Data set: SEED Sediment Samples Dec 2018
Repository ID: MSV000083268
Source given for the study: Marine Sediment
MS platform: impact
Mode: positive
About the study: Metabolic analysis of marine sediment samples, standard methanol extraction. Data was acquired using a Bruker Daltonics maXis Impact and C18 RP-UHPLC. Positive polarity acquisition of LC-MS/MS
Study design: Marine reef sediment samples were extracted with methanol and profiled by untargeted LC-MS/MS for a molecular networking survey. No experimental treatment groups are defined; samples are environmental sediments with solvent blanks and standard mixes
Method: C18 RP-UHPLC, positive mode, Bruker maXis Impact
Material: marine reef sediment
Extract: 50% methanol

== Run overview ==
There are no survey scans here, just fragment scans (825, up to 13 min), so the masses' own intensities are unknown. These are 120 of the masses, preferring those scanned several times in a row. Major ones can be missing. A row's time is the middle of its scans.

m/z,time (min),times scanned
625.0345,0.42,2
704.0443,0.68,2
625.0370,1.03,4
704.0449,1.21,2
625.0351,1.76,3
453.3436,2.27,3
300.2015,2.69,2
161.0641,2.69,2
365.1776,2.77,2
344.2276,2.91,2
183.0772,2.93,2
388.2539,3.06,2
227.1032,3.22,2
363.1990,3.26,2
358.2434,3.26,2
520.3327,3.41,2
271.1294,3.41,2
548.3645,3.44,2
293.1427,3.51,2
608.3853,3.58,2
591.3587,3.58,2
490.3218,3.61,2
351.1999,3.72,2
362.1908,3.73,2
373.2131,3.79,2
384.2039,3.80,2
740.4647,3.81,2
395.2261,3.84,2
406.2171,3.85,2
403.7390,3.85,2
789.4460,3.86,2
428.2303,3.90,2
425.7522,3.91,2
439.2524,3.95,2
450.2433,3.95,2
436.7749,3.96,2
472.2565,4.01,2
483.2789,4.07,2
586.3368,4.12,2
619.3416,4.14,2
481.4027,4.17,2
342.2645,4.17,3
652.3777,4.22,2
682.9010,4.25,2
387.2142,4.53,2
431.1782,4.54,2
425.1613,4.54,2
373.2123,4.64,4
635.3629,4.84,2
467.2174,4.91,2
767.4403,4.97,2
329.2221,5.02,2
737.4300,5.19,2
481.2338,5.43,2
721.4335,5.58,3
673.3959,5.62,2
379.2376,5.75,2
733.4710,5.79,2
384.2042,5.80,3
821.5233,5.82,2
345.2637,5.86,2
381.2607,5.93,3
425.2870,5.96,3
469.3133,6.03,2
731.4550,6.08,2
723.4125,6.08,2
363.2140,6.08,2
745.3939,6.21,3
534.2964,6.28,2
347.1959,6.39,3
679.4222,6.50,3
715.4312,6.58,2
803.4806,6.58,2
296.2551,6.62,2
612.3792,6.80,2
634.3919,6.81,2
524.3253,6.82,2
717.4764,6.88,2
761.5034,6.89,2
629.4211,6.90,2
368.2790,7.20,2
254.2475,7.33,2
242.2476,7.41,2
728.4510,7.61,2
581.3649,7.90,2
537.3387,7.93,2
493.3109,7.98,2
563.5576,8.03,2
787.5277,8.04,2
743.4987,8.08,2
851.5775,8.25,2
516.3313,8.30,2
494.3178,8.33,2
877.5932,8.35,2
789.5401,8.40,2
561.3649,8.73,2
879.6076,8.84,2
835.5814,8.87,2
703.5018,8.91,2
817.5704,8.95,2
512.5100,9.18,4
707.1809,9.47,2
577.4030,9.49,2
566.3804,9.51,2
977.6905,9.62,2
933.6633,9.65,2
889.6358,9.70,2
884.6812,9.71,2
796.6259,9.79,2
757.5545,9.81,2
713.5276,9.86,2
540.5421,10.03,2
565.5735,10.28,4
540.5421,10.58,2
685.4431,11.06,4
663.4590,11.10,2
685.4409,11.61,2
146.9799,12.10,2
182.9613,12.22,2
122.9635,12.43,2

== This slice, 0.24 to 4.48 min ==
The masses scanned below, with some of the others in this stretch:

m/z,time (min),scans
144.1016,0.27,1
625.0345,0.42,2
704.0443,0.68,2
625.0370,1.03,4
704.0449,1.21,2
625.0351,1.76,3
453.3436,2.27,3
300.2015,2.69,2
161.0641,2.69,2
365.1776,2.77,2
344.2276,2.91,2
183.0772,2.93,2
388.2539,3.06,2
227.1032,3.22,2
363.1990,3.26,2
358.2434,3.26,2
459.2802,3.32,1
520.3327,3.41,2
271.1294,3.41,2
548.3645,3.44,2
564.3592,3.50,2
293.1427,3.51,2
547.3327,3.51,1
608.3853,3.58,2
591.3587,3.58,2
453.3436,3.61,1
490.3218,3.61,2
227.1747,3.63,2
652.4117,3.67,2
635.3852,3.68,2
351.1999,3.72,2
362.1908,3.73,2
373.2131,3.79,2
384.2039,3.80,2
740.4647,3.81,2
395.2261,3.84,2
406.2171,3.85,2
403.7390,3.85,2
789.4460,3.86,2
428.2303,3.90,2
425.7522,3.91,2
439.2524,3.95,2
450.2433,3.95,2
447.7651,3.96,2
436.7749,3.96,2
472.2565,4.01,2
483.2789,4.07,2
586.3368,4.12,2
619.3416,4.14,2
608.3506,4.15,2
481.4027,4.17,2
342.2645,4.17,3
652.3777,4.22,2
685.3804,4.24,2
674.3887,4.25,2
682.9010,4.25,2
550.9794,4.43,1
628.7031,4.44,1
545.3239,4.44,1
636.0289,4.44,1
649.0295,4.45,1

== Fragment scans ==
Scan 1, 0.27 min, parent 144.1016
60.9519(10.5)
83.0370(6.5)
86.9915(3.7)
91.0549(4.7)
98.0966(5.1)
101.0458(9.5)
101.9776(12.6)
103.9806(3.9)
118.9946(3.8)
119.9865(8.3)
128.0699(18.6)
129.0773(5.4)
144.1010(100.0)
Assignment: Best ion formula, uncertain: C7H14NO2+.

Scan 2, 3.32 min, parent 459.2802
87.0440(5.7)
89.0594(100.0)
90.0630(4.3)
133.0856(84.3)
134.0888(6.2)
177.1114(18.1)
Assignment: Formula C20H42O11, ion [M+H]+. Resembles decaethylene glycol (C(COCCOCCOCCOCCOCCO)OCCOCCOCCOCCO) but not peak for peak; possibly an isomer.
Fragment ions:
m/z 87.0440 C4H7O2+
m/z 89.0594 C4H9O2+
m/z 177.1114 C8H17O4+

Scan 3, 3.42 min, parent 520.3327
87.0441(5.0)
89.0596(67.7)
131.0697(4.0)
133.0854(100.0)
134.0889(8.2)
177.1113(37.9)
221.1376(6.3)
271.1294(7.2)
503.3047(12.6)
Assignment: [M+NH4]+, C22H46O12, OCCOCCOCCOCCOCCOCCOCCOCCOCCOCCOCCO, undecaethylene glycol [level 2].
Fragment ions:
m/z 87.0441 C4H7O2+
m/z 89.0596 C4H9O2+ (*CCOCCO)
m/z 131.0697 C6H11O3+
m/z 177.1113 C8H17O4+ (*CCOCCOCCOCCO)
m/z 221.1376 C10H21O5+ (*CCOCCOCCOCCOCCO)
m/z 503.3047 C22H47O12+

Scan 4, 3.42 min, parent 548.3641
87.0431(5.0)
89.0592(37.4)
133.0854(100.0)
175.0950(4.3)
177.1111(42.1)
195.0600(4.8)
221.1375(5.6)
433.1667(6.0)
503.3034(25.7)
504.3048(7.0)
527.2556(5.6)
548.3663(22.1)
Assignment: Ion C24H54NO12+, likely [M+NH4]+ of C24H50O12; structure open.
Fragment ions:
m/z 87.0431 C4H7O2+
m/z 89.0592 C4H9O2+
m/z 175.0950 C8H15O4+
m/z 177.1111 C8H17O4+
m/z 221.1375 C10H21O5+
m/z 503.3034 C22H47O12+
m/z 548.3663 precursor
Structure candidates for C24H50O12 [M+NH4]+, most likely first:
CCOCCOCCOCCOCCOCCOCCOCCOCCOCCOCCOCCO (in silico) 13%
none of these 87%

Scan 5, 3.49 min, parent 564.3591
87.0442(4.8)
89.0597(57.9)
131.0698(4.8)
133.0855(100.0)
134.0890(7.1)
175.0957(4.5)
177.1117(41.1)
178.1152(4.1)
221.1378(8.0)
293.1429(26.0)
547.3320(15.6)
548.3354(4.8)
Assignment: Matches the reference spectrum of dodecaethylene glycol. Formula C24H50O13, ion [M+NH4]+, structure OCCOCCOCCOCCOCCOCCOCCOCCOCCOCCOCCOCCO.
Fragment ions:
m/z 87.0442 C4H7O2+
m/z 89.0597 C4H9O2+ (*CCOCCO)
m/z 131.0698 C6H11O3+
m/z 175.0957 C8H15O4+
m/z 177.1117 C8H17O4+ (*CCOCCOCCOCCO)
m/z 221.1378 C10H21O5+ (*CCOCCOCCOCCOCCO)
m/z 547.3320 C24H51O13+

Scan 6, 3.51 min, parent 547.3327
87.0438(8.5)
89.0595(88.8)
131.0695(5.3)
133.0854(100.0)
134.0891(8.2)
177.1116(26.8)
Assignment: Appears at about the same time as scan 5, and the two masses fit one molecule, C24H50O13, as [M+NH4]+ there and [M+H]+ here. Likely dodecaethylene glycol, OCCOCCOCCOCCOCCOCCOCCOCCOCCOCCOCCOCCO (C24H50O13, [M+H]+).
Fragment ions:
m/z 87.0438 C4H7O2+
m/z 89.0595 C4H9O2+ (*CCOCCO)
m/z 131.0695 C6H11O3+
m/z 177.1116 C8H17O4+ (*CCOCCOCCOCCO)
Structure candidates for C24H50O13 [M+H]+, most likely first:
dodecaethylene glycol, OCCOCCOCCOCCOCCOCCOCCOCCOCCOCCOCCOCCO 83%
none of these 17%

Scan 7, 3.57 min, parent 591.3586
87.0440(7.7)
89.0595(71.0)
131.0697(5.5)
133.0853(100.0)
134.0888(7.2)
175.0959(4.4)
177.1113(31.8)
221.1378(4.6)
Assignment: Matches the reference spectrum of HO-PEG13-OH. Formula C26H54O14, ion [M+H]+, structure OCCOCCOCCOCCOCCOCCOCCOCCOCCOCCOCCOCCOCCO.
Fragment ions:
m/z 87.0440 C4H7O2+
m/z 89.0595 C4H9O2+ (*CCOCCO)
m/z 131.0697 C6H11O3+
m/z 175.0959 C8H15O4+
m/z 177.1113 C8H17O4+ (*CCOCCOCCOCCO)
m/z 221.1378 C10H21O5+ (*CCOCCOCCOCCOCCO)

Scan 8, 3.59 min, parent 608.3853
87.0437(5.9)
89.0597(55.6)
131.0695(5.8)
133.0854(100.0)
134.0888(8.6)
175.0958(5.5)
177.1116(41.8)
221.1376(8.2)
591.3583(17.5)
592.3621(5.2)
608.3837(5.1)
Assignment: Comes out with scan 7, and the two masses fit one molecule, C26H54O14, as [M+H]+ there and [M+NH4]+ here. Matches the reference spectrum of HO-PEG13-OH. Formula C26H54O14, ion [M+NH4]+, structure OCCOCCOCCOCCOCCOCCOCCOCCOCCOCCOCCOCCOCCO.
Fragment ions:
m/z 87.0437 C4H7O2+
m/z 89.0597 C4H9O2+ (*CCOCCO)
m/z 177.1116 C8H17O4+ (*CCOCCOCCOCCO)
m/z 221.1376 C10H21O5+ (*CCOCCOCCOCCOCCO)
m/z 608.3837 precursor

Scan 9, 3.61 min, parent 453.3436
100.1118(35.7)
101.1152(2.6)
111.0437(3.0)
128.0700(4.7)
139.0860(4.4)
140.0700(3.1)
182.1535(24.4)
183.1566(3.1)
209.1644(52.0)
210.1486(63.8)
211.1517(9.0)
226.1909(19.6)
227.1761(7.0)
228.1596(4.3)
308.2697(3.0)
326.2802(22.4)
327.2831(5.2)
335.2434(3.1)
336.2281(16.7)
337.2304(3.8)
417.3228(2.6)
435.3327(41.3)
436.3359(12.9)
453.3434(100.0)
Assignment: Ion formula C24H45N4O4+; adduct and structure open. Class: Lactams.
Fragment ions:
m/z 100.1118 C6H14N+
m/z 111.0437 C6H7O2+
m/z 128.0700 C6H10NO2+
m/z 139.0860 C7H11N2O+
m/z 140.0700 C7H10NO2+
m/z 182.1535 C11H20NO+
m/z 209.1644 C12H21N2O+
m/z 210.1486 C12H20NO2+
m/z 226.1909 C12H24N3O+
m/z 228.1596 C12H22NO3+
m/z 308.2697 C18H34N3O+
m/z 326.2802 C18H36N3O2+
m/z 335.2434 C18H31N4O2+
m/z 336.2281 C18H30N3O3+
m/z 417.3228 C24H41N4O2+
m/z 435.3327 C24H43N4O3+
m/z 453.3434 precursor

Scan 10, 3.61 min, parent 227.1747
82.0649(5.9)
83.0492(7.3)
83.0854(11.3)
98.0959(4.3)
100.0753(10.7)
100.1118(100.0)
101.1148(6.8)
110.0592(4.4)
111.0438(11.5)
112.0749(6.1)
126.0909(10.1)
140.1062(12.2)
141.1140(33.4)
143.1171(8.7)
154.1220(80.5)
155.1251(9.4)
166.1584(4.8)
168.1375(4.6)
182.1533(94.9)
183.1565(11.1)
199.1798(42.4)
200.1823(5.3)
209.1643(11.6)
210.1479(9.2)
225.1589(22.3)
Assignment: [M+H]+ of C12H22N2O2; best candidate, uncertain: 1,8-diazacyclotetradecane-2,7-dione, O=C1CCCCC(=O)NCCCCCCN1.
Fragment ions:
m/z 82.0649 C5H8N+
m/z 83.0492 C5H7O+
m/z 83.0854 C6H11+
m/z 98.0959 C6H12N+
m/z 100.0753 C5H10NO+
m/z 100.1118 C6H14N+
m/z 110.0592 C6H8NO+
m/z 111.0438 C6H7O2+
m/z 112.0749 C6H10NO+
m/z 126.0909 C7H12NO+
m/z 140.1062 C8H14NO+
m/z 154.1220 C9H16NO+
m/z 166.1584 C11H20N+
m/z 168.1375 C10H18NO+
m/z 182.1533 C11H20NO+
m/z 199.1798 C11H23N2O+
m/z 209.1643 C12H21N2O+
m/z 210.1479 C12H20NO2+
Structure candidates for C12H22N2O2 [M+H]+, most likely first:
1,8-diazacyclotetradecane-2,7-dione, O=C1CCCCC(=O)NCCCCCCN1 58%
none of these 42%

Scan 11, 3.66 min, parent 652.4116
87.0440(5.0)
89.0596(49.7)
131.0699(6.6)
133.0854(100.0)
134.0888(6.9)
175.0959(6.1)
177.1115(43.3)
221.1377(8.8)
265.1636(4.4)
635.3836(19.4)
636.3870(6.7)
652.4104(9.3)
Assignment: C28H58O15, [M+NH4]+: HO-PEG14-OH or an isomer (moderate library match). C(COCCOCCOCCOCCOCCOCCOCCOCCOCCOCCO)OCCOCCOCCO.
Fragment ions:
m/z 87.0440 C4H7O2+
m/z 89.0596 C4H9O2+
m/z 131.0699 C6H11O3+
m/z 175.0959 C8H15O4+
m/z 177.1115 C8H17O4+
m/z 221.1377 C10H21O5+
m/z 652.4104 precursor

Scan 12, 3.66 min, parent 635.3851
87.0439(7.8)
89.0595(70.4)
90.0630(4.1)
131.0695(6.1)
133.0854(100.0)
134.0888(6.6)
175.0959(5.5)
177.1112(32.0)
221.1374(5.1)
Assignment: Appears at about the same time as scan 11, and together they fit one molecule, C28H58O15, as [M+NH4]+ there and [M+H]+ here. Likely HO-PEG14-OH, OCCOCCOCCOCCOCCOCCOCCOCCOCCOCCOCCOCCOCCOCCO (C28H58O15, [M+H]+). Class: Organooxygen compounds.
Fragment ions:
m/z 87.0439 C4H7O2+
m/z 89.0595 C4H9O2+ (*CCOCCO)
m/z 131.0695 C6H11O3+
m/z 175.0959 C8H15O4+
m/z 177.1112 C8H17O4+ (*CCOCCOCCOCCO)
m/z 221.1374 C10H21O5+ (*CCOCCOCCOCCOCCO)
Structure candidates for C28H58O15 [M+H]+, most likely first:
HO-PEG14-OH, OCCOCCOCCOCCOCCOCCOCCOCCOCCOCCOCCOCCOCCOCCO 82%
none of these 18%

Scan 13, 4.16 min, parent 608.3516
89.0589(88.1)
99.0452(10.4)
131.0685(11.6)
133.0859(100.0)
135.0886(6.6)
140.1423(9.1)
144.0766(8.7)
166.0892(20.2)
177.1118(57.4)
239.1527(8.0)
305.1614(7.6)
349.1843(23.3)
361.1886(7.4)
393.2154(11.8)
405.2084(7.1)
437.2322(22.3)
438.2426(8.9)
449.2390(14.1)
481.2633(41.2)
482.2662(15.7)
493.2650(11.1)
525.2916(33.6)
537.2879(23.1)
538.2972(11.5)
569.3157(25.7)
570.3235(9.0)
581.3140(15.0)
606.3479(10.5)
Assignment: Fragments with one fitting formula: 144.0766 C5H10N3O2+, 89.0589 C4H9O2+. Commonly read as 89.0589 (polyethylene glycol unit), though other structures fit.

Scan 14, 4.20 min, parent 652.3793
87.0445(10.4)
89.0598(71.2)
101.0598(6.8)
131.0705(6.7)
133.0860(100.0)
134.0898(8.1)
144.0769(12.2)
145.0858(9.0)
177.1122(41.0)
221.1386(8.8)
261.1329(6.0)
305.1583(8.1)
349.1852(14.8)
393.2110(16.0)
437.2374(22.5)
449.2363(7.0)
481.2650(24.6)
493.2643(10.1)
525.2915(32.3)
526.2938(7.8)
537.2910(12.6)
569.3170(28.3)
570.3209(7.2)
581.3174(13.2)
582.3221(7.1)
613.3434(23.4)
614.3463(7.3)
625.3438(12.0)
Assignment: Fragments with one fitting formula: 145.0858 C7H13O3+, 131.0705 C6H11O3+, 101.0598 C5H9O2+, 89.0598 C4H9O2+. Commonly read as 89.0598 (polyethylene glycol unit), though other structures fit.

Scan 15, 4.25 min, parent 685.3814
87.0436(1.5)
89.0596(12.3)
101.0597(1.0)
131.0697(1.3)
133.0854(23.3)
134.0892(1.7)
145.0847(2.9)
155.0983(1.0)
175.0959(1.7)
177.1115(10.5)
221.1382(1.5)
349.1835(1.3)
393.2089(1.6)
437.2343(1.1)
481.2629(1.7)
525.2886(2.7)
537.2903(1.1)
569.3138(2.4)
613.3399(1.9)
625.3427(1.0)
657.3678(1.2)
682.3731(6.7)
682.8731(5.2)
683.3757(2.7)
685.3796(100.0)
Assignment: Fragments with one fitting formula: 131.0697 C6H11O3+, 89.0596 C4H9O2+, 87.0436 C4H7O2+. Commonly read as 89.0596 (polyethylene glycol unit), though other structures fit.

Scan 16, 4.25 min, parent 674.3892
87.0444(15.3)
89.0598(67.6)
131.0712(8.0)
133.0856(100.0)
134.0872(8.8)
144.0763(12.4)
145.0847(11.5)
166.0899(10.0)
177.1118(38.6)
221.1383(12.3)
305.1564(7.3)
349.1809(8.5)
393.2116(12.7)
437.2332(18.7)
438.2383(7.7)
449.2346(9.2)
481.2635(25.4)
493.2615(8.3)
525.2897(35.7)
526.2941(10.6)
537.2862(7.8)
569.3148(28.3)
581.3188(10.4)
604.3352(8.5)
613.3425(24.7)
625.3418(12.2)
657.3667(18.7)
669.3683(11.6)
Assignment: Fragments with one fitting formula: 144.0763 C5H10N3O2+, 89.0598 C4H9O2+, 87.0444 C4H7O2+. Commonly read as 89.0598 (polyethylene glycol unit), though other structures fit.

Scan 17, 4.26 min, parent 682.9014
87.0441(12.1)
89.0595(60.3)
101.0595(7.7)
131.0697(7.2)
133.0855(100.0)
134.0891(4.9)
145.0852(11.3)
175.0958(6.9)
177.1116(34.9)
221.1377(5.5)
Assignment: Fragments with one fitting formula: 145.0852 C7H13O3+, 131.0697 C6H11O3+, 101.0595 C5H9O2+, 89.0595 C4H9O2+, 87.0441 C4H7O2+. Commonly read as 89.0595 (polyethylene glycol unit), though other structures fit.

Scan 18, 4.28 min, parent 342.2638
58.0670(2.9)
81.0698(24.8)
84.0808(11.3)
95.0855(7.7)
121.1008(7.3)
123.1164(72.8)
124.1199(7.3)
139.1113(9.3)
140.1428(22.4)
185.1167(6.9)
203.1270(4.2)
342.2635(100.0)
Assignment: Ion formula C19H36NO4+; adduct and structure open. Class: Fatty Acyls.
Fragment ions:
m/z 81.0698 C6H9+
m/z 84.0808 C5H10N+
m/z 95.0855 C7H11+
m/z 121.1008 C9H13+
m/z 123.1164 C9H15+
m/z 139.1113 C9H15O+
m/z 140.1428 C9H18N+
m/z 185.1167 C10H17O3+
m/z 203.1270 C10H19O4+
m/z 342.2635 precursor

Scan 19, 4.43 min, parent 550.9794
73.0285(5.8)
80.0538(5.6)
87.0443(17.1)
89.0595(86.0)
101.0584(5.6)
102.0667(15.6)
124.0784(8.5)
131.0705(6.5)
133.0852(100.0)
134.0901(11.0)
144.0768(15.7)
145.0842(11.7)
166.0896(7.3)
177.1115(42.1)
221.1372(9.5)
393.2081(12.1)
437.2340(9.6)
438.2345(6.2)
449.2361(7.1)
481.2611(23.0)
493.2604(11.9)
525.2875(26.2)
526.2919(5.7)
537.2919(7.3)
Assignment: Fragments with one fitting formula: 131.0705 C6H11O3+, 89.0595 C4H9O2+, 87.0443 C4H7O2+, 73.0285 C3H5O2+. Commonly read as 89.0595 (polyethylene glycol unit), though other structures fit.

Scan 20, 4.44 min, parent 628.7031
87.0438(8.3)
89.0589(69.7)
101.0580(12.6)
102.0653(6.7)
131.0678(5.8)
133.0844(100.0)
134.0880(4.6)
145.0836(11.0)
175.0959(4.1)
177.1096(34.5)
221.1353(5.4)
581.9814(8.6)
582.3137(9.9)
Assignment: Fragments with one fitting formula: 102.0653 C3H8N3O+, 89.0589 C4H9O2+, 87.0438 C4H7O2+. Commonly read as 89.0589 (polyethylene glycol unit), though other structures fit.

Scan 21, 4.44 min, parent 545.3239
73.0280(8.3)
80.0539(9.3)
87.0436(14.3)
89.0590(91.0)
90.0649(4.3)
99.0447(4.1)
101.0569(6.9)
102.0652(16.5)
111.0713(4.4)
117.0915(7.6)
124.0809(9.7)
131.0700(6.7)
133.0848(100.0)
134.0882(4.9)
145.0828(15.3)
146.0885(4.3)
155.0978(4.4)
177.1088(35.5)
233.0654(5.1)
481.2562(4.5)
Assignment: Fragments with one fitting formula: 131.0700 C6H11O3+, 89.0590 C4H9O2+, 87.0436 C4H7O2+, 73.0280 C3H5O2+. Commonly read as 89.0590 (polyethylene glycol unit), though other structures fit.

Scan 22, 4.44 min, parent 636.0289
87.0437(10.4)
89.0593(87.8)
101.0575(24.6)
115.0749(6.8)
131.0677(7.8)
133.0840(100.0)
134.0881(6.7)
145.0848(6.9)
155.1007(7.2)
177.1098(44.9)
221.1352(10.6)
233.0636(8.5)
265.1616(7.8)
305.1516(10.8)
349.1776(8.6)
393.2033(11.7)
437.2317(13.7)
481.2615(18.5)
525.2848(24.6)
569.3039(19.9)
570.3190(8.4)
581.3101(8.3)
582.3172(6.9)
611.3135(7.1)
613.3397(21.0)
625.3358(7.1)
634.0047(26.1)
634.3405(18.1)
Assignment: Fragments with one fitting formula: 115.0749 C6H11O2+, 89.0593 C4H9O2+, 87.0437 C4H7O2+. Commonly read as 89.0593 (polyethylene glycol unit), though other structures fit.

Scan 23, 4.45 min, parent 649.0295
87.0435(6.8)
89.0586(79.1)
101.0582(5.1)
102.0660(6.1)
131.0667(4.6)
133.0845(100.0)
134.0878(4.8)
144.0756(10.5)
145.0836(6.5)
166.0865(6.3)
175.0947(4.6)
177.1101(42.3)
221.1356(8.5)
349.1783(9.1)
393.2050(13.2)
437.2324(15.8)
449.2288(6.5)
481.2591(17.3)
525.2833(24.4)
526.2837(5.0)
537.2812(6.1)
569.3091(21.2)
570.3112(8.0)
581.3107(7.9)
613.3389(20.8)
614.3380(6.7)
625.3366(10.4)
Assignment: Fragments with one fitting formula: 102.0660 C3H8N3O+, 87.0435 C4H7O2+.

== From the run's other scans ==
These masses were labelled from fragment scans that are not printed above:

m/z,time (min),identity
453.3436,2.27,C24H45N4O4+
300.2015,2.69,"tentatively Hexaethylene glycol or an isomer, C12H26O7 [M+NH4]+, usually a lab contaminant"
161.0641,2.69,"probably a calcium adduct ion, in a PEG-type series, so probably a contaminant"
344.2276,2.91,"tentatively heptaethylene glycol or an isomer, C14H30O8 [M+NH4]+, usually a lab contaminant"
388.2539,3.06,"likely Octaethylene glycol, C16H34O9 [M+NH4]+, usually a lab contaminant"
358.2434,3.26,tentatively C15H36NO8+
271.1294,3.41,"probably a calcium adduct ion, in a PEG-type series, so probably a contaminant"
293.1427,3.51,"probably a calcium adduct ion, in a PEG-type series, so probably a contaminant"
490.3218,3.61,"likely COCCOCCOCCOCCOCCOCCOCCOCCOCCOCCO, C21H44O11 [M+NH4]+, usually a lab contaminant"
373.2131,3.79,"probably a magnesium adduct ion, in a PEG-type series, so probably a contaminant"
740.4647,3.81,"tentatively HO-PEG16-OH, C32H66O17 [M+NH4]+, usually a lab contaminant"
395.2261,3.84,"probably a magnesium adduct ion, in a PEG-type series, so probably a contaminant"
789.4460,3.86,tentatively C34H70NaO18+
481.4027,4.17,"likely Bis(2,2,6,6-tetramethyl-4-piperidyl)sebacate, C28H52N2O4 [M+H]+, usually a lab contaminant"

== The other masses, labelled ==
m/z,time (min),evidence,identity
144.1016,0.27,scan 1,tentatively C7H14NO2+
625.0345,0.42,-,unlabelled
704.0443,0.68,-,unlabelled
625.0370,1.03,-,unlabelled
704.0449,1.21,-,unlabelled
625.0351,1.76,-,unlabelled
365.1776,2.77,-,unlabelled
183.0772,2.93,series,"probably an ethoxylated polymer, in a series 44.026 Da apart in neutral mass"
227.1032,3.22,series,"probably an ethoxylated polymer, in a series 44.026 Da apart in neutral mass"
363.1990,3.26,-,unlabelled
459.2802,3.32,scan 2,"tentatively decaethylene glycol or an isomer, C20H42O11 [M+H]+, usually a lab contaminant"
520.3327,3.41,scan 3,"putatively undecaethylene glycol, C22H46O12 [M+NH4]+, usually a lab contaminant"
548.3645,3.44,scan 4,probably C24H50O12 [M+NH4]+
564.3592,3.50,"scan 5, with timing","probably [M+NH4]+ of the molecule that gives 547.3327 (likely dodecaethylene glycol), usually a lab contaminant"
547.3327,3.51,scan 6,"likely dodecaethylene glycol, C24H50O13 [M+H]+, usually a lab contaminant"
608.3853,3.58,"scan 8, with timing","probably [M+NH4]+ of the molecule that gives 591.3587 (putatively HO-PEG13-OH), usually a lab contaminant"
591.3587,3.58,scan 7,"putatively HO-PEG13-OH, C26H54O14 [M+H]+, usually a lab contaminant"
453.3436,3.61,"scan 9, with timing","probably [2M+H]+ of the molecule that gives 227.1747 (tentatively 1,8-diazacyclotetradecane-2,7-dione), usually a lab contaminant"
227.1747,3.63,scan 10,"tentatively 1,8-diazacyclotetradecane-2,7-dione, C12H22N2O2 [M+H]+, usually a lab contaminant"
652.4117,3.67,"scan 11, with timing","probably [M+NH4]+ of the molecule that gives 635.3852 (likely HO-PEG14-OH), usually a lab contaminant"
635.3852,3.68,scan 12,"likely HO-PEG14-OH, C28H58O15 [M+H]+, usually a lab contaminant"
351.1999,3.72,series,"probably an ethoxylated polymer, in a series 44.026 Da apart in neutral mass"
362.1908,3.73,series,"probably an ethoxylated polymer, in a series 44.026 Da apart in neutral mass"
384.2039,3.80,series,"probably an ethoxylated polymer, in a series 44.026 Da apart in neutral mass"
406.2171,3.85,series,"probably an ethoxylated polymer, in a series 44.026 Da apart in neutral mass"
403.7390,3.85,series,"probably an ethoxylated polymer, in a series 44.026 Da apart in neutral mass"
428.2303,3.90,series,"probably an ethoxylated polymer, in a series 44.026 Da apart in neutral mass"
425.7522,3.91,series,"probably an ethoxylated polymer, in a series 44.026 Da apart in neutral mass"
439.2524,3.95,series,"probably an ethoxylated polymer, in a series 44.026 Da apart in neutral mass"
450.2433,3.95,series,"probably an ethoxylated polymer, in a series 44.026 Da apart in neutral mass"
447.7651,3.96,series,"probably an ethoxylated polymer, in a series 44.026 Da apart in neutral mass"
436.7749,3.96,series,"probably an ethoxylated polymer, in a series 44.026 Da apart in neutral mass"
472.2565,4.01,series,"probably an ethoxylated polymer, in a series 44.026 Da apart in neutral mass"
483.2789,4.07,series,"probably an ethoxylated polymer, in a series 44.026 Da apart in neutral mass"
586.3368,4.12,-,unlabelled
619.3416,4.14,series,"probably an ethoxylated polymer, in a series 44.026 Da apart in neutral mass"
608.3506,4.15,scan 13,unlabelled
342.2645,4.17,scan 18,C19H36NO4+
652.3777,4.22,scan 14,unlabelled
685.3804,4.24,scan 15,unlabelled
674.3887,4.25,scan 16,unlabelled
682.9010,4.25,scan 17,unlabelled
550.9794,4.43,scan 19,unlabelled
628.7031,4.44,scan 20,unlabelled
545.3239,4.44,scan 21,unlabelled
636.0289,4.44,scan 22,unlabelled
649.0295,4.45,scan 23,unlabelled

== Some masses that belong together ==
- At 3.51 min, 2 masses probably come from one molecule, likely dodecaethylene glycol (C24H50O13), usually a lab contaminant: 547.3327 [M+H]+ and 564.3592 [M+NH4]+.
- At 3.58 min, 2 masses probably come from one molecule, putatively HO-PEG13-OH (C26H54O14), usually a lab contaminant: 591.3587 [M+H]+ and 608.3853 [M+NH4]+.
- At 3.63 min, 2 masses probably come from one molecule, tentatively 1,8-diazacyclotetradecane-2,7-dione (C12H22N2O2), usually a lab contaminant: 227.1747 [M+H]+ and 453.3436 [2M+H]+.
- At 3.68 min, 2 masses probably come from one molecule, likely HO-PEG14-OH (C28H58O15), usually a lab contaminant: 635.3852 [M+H]+ and 652.4117 [M+NH4]+.